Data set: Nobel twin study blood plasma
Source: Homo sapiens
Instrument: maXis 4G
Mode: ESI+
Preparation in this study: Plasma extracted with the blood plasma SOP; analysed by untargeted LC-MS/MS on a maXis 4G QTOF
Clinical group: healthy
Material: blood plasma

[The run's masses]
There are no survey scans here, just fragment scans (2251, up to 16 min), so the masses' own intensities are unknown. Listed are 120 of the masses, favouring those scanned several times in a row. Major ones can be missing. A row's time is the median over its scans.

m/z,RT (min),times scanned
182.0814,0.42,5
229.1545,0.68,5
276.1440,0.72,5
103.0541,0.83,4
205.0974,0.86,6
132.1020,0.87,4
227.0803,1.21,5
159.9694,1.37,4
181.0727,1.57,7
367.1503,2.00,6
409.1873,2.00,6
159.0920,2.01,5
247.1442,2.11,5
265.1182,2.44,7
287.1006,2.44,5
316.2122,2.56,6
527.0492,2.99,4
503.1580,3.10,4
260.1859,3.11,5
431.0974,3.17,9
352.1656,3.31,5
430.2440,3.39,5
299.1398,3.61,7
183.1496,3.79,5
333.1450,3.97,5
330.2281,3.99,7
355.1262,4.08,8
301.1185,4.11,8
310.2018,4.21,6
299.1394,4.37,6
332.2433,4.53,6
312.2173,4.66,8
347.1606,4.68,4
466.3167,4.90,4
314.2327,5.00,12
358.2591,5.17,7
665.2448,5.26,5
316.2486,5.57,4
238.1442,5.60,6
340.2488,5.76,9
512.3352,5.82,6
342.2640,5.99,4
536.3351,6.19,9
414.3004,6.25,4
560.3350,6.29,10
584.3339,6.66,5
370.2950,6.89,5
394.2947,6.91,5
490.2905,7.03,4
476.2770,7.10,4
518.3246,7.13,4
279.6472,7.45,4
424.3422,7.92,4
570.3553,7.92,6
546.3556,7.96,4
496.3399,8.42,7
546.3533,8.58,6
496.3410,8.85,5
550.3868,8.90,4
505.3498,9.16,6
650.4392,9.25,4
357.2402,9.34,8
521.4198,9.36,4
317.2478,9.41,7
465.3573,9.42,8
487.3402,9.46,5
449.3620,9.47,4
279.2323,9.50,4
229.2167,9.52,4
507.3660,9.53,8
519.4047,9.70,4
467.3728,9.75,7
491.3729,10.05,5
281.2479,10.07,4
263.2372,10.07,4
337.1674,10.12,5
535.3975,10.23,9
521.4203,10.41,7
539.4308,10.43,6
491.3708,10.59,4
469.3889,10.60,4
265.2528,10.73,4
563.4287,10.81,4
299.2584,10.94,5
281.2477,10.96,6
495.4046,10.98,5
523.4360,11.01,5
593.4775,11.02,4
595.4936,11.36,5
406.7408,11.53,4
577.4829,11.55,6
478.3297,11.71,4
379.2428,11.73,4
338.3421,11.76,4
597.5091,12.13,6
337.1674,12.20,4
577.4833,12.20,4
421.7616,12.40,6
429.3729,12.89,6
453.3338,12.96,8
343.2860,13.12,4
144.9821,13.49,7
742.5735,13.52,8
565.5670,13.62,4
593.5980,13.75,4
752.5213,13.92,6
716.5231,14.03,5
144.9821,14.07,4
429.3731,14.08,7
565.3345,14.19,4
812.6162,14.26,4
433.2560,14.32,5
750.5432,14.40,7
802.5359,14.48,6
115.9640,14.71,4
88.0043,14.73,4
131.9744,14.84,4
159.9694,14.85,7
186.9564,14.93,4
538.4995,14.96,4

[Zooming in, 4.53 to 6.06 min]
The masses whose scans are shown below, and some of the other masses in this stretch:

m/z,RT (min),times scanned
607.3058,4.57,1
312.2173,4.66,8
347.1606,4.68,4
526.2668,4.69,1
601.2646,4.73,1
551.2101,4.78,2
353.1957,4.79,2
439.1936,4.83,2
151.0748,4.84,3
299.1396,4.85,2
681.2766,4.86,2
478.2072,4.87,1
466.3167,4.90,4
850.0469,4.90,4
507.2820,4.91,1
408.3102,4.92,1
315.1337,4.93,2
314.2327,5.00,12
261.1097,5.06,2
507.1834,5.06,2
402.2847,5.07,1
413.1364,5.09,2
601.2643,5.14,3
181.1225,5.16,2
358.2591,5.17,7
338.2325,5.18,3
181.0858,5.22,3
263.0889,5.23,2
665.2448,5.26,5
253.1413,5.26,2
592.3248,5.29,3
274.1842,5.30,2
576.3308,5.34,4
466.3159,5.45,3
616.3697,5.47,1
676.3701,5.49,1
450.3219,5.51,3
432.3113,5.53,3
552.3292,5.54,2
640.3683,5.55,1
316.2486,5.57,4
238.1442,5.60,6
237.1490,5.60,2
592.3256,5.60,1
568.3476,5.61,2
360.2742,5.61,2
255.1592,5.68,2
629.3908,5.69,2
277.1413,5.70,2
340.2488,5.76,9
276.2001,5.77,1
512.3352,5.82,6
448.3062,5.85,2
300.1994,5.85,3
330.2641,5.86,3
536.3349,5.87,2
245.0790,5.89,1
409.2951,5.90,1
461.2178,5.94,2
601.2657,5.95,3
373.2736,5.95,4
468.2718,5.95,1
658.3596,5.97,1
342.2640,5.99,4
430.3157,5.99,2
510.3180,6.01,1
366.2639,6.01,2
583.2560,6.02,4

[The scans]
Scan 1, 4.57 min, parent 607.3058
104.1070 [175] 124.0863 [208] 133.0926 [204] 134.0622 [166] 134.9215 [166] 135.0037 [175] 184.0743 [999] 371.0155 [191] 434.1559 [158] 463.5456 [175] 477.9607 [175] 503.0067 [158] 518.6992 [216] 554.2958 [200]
Fragments with one fitting formula: 124.0863 C6H10N3+, 104.1070 C5H14NO+. Possible markers: 104.1070 (choline). No confident formula. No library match.

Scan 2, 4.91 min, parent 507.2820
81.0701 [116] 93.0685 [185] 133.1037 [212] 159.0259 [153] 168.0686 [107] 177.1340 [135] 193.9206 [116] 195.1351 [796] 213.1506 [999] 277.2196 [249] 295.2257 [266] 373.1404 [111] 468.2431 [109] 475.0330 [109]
Fragments with one fitting formula: 81.0701 C6H9+. No confident formula. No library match.

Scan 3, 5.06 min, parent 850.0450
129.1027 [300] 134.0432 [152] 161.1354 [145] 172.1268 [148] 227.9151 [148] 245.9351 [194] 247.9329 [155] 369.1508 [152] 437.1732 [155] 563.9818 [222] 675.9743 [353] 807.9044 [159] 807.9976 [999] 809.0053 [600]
Neutral losses: C3H6 to 807.9976. Fragments with one fitting formula: 129.1027 C6H13N2O+. No confident formula. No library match.

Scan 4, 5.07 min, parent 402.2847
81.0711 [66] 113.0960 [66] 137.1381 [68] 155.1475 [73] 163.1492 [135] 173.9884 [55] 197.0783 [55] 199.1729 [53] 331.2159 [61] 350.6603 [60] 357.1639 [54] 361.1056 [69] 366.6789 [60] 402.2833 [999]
Fragments with one fitting formula: 113.0960 C7H13O+. No confident formula. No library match.

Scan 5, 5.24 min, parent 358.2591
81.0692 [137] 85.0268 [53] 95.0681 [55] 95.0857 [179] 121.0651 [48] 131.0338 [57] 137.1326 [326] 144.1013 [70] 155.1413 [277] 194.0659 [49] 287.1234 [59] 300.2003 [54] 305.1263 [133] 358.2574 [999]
Tentative composition C19H36NO5+. This scan alone may not settle the call.

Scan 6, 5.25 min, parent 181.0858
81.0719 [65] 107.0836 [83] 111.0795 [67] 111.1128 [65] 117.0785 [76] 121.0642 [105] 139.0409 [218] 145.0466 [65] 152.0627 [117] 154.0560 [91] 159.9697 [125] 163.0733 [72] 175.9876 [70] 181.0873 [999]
C10H13O3+; most likely C10H12O3 as [M+H]+. No structure assigned.

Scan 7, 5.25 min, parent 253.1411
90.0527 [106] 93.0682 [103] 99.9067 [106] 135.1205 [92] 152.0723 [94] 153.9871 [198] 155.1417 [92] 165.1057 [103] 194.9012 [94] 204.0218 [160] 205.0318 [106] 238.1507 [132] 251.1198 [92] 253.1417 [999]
Ion formula C12H22NaO4+; adduct and structure open. This ion alone may not settle the call.

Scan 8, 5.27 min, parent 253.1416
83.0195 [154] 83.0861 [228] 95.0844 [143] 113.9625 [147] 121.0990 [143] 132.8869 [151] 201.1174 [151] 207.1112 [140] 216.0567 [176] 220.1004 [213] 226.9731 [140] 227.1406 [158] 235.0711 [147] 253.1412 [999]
Neutral losses: C5H8O4 to 121.0990. Fragments with one fitting formula: 83.0861 C6H11+. No confident formula. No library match.

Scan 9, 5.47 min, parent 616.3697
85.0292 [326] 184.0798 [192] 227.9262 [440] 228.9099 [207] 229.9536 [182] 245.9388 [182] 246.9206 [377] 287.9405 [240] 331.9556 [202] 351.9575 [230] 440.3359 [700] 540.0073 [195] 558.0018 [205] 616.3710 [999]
Neutral losses: C6H8O6 to 440.3359. No confident formula. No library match.

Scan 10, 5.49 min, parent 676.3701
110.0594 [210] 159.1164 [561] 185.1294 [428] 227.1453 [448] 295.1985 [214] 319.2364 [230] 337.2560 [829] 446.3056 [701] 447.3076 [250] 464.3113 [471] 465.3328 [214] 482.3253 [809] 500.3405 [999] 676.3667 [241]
Tentative composition C36H54NO11+. This scan alone may not settle the call.

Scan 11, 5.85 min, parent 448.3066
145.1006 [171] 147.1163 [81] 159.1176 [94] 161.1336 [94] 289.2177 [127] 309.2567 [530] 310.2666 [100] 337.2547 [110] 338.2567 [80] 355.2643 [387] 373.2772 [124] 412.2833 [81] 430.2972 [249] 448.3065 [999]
C26H42NO5+; most likely C26H41NO5 as [M+H]+. No structure assigned. This scan alone may not settle the call.
Candidates, with the chance of each: 7% CC(CCC(=O)NCC(=O)O)C1CCC2C3CCC4CC(O)CCC4(C)C3CC(=O)C12C as [M+H]+ (in silico); 5% 7-oxo-glycolithocholate, CC(CCC(=O)NCC(=O)O)C1CCC2C3C(=O)CC4CC(O)CCC4(C)C3CCC12C as [M+H]+; 3% glycohyocholic acid, CC(CCC(=O)NCC(=O)O)C1CCC2C3C(O)C(O)C4CC(O)CCC4(C)C3CCC12C as [M+H-H2O]+; 85% not listed
Peak assignments: 448.3065 C26H42NO5+ precursor; 412.2833 C26H38NO3+ (loss of 2 H2O); 355.2643 C24H35O2+ (loss of C2H7NO3); 309.2567 C23H33+; 159.1176 C12H15+; 147.1163 C11H15+; 145.1006 C11H13+

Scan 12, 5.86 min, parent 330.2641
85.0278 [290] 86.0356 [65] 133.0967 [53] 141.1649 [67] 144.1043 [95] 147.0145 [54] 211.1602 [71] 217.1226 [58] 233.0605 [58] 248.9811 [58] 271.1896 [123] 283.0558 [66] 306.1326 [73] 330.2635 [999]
Ion formula C18H36NO4+; adduct and structure open.

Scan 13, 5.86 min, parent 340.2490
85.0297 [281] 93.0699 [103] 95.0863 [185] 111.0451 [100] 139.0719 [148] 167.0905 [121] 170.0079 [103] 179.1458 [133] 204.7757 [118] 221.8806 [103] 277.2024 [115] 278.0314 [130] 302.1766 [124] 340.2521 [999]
Fragments with one fitting formula: 93.0699 C7H9+. No confident formula. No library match.

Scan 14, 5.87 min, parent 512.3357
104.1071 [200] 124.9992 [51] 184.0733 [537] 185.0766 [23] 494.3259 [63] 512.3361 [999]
Tentatively the lipid LPC 16:0;O (C24H50NO8P, [M+H]+).
Peak assignments: 512.3361 C24H51NO8P+ precursor; 184.0733 C5H15NO4P+; 124.9992 C2H6O4P+; 104.1071 C5H14NO+

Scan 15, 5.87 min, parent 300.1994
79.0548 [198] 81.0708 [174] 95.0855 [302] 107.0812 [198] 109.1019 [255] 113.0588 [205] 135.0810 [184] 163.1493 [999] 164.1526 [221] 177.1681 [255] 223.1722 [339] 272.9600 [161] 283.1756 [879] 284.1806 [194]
Tentative composition C16H30NO2S+. This scan alone may not settle the call.

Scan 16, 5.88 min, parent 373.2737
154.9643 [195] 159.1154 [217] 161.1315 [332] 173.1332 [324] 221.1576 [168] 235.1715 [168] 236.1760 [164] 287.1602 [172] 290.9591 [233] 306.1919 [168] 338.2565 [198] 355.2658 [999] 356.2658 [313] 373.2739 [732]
Tentative composition C24H37O3+. Some main peaks are unassigned, so the spectrum may be mixed.

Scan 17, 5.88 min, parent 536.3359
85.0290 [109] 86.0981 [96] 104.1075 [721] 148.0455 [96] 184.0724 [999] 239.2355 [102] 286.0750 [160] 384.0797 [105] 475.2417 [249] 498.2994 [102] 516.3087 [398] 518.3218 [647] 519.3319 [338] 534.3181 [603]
Tentative composition C26H51NO8P+.
Peak assignments: 518.3218 C26H49NO7P+ (loss of H2O); 184.0724 C5H15NO4P+; 104.1075 C5H14NO+; 85.0290 C4H5O2+

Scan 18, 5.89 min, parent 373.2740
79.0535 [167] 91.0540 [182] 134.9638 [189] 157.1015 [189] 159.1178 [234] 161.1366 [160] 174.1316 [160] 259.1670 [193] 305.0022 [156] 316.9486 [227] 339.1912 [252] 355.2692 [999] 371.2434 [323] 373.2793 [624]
Fragments with one fitting formula: 157.1015 C12H13+, 91.0540 C7H7+. Possible markers: 91.0540 (benzyl or tropylium). No confident formula. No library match.

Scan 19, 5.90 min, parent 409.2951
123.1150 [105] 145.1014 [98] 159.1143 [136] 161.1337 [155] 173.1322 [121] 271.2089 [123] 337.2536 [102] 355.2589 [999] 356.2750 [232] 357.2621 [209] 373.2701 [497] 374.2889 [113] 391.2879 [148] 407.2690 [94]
Ion formula C24H41O5+; adduct and structure open.

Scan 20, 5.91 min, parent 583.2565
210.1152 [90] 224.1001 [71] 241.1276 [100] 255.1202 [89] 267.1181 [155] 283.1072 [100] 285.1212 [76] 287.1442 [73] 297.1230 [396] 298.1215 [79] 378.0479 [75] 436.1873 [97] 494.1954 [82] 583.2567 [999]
Tentative composition C33H35N4O6+.
Peak assignments: 583.2567 C33H35N4O6+ precursor; 494.1954 C31H28NO5+ (loss of C2H7N3O); 436.1873 C24H26N3O5+; 297.1230 C17H17N2O3+; 285.1212 C13H19NO6+•; 283.1072 C16H15N2O3+; 255.1202 C11H17N3O4+•; 210.1152 C14H14N2+•

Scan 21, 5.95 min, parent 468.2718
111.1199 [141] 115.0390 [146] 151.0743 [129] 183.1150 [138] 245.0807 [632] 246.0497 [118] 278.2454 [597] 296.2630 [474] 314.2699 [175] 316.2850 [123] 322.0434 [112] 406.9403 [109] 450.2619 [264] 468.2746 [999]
Neutral losses: H2O to 450.2619. Fragments with one fitting formula: 115.0390 C5H7O3+. No confident formula. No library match.

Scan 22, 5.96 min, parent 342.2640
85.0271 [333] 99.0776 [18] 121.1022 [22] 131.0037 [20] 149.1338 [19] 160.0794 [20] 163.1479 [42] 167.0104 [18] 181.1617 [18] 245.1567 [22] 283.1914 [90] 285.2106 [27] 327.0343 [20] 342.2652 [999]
Ion formula C19H36NO4+; adduct and structure open. This scan alone may not settle the call.

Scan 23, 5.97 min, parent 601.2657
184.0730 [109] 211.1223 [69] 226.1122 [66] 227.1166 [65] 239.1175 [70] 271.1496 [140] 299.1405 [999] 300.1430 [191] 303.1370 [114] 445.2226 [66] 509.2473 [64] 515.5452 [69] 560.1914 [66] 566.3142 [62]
Tentative composition C33H37N4O7+.
Peak assignments: 303.1370 C21H19O2+; 299.1405 C20H17N3+•; 271.1496 C9H23N2O7+; 239.1175 C15H15N2O+; 211.1223 C14H15N2+

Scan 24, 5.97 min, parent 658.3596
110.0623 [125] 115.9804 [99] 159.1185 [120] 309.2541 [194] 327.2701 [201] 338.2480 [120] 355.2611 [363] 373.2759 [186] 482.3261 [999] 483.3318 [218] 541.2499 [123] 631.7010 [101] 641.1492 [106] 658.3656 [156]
Tentative composition C36H52NO10+.

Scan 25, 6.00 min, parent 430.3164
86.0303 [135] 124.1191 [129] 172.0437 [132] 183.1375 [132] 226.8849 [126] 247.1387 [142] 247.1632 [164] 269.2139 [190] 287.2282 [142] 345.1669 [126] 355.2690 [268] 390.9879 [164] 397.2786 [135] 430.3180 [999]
Tentative composition C23H44NO6+. This scan alone may not settle the call. Some main peaks are unassigned, so the spectrum may be mixed.

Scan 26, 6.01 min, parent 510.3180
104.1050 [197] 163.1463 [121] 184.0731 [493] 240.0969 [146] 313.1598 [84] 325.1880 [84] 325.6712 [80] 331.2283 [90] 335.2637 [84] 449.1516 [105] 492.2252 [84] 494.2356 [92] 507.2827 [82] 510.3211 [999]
Tentative composition C24H49NO8P+. This scan alone may not settle the call.

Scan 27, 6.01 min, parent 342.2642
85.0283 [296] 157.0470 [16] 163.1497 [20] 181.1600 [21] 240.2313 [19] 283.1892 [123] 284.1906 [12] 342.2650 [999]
Ion formula C19H36NO4+; adduct and structure open. This scan alone may not settle the call.
Peak assignments: 342.2650 C19H36NO4+ precursor; 283.1892 C16H27O4+ (loss of C3H9N); 240.2313 C15H30NO+; 85.0283 C4H5O2+

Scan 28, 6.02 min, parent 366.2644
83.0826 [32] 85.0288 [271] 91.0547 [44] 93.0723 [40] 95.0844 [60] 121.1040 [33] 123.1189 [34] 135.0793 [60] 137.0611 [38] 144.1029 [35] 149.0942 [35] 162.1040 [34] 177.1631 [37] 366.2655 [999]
Tentative composition C21H36NO4+.

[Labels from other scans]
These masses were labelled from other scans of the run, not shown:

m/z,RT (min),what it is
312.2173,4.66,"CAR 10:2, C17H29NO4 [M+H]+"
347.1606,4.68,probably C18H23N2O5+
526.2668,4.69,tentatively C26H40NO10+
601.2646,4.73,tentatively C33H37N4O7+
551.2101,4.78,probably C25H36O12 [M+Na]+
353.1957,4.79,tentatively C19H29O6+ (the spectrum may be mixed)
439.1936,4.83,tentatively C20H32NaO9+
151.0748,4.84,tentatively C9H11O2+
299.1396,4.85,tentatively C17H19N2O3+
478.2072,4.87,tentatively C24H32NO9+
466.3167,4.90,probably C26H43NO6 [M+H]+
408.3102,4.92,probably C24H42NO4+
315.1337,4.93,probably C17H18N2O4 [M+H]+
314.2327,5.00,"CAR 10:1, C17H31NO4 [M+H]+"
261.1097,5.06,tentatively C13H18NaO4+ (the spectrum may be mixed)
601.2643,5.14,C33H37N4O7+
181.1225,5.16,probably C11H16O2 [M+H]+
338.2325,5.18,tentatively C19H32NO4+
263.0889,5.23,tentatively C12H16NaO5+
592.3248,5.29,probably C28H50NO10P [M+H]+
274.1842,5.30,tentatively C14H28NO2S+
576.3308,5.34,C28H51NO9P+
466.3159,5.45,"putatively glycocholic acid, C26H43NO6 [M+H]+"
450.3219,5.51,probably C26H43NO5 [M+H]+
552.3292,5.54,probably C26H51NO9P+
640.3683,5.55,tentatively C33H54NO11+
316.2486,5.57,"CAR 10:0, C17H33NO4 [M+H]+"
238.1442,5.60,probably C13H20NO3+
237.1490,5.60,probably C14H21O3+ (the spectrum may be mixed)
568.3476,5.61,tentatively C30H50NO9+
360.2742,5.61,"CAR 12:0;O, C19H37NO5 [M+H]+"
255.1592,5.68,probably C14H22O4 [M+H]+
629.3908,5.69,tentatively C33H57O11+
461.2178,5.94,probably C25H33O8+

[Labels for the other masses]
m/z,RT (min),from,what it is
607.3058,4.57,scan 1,not assigned
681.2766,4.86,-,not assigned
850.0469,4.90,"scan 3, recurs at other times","not assigned (perhaps background, or a peak's tail)"
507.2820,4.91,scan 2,not assigned
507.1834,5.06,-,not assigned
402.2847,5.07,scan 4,not assigned
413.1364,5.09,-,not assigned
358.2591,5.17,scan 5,tentatively C19H36NO5+
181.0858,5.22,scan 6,probably C10H12O3 [M+H]+
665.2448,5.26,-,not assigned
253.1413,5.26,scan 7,probably C12H22NaO4+
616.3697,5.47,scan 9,not assigned
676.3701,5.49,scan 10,tentatively C36H54NO11+
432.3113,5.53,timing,probably [M+H-H2O]+ of the molecule that gives 450.3219 (C26H43NO5)
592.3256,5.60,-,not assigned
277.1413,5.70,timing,probably [M+Na]+ of the molecule that gives 255.1592 (C14H22O4)
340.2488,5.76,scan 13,not assigned
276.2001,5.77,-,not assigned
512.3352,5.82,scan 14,"tentatively LPC 16:0;O, C24H50NO8P [M+H]+"
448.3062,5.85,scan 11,probably C26H41NO5 [M+H]+
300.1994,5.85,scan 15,tentatively C16H30NO2S+
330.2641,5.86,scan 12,probably C18H36NO4+
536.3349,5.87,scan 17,tentatively C26H51NO8P+
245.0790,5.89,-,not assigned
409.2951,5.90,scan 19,probably C24H41O5+
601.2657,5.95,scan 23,tentatively C33H37N4O7+
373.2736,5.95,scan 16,tentatively C24H37O3+ (the spectrum may be mixed)
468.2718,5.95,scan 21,not assigned
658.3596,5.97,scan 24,tentatively C36H52NO10+
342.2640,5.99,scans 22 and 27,probably C19H36NO4+
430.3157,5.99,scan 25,tentatively C23H44NO6+ (the spectrum may be mixed)
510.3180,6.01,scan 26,tentatively C24H49NO8P+
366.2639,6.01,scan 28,tentatively C21H36NO4+
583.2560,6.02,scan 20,tentatively C33H35N4O6+

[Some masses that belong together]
- At 5.51 min, 2 masses probably come from one molecule, C26H43NO5: 450.3219 [M+H]+ and 432.3113 [M+H-H2O]+.
- At 5.68 min, 2 masses probably come from one molecule, C14H22O4: 255.1592 [M+H]+ and 277.1413 [M+Na]+.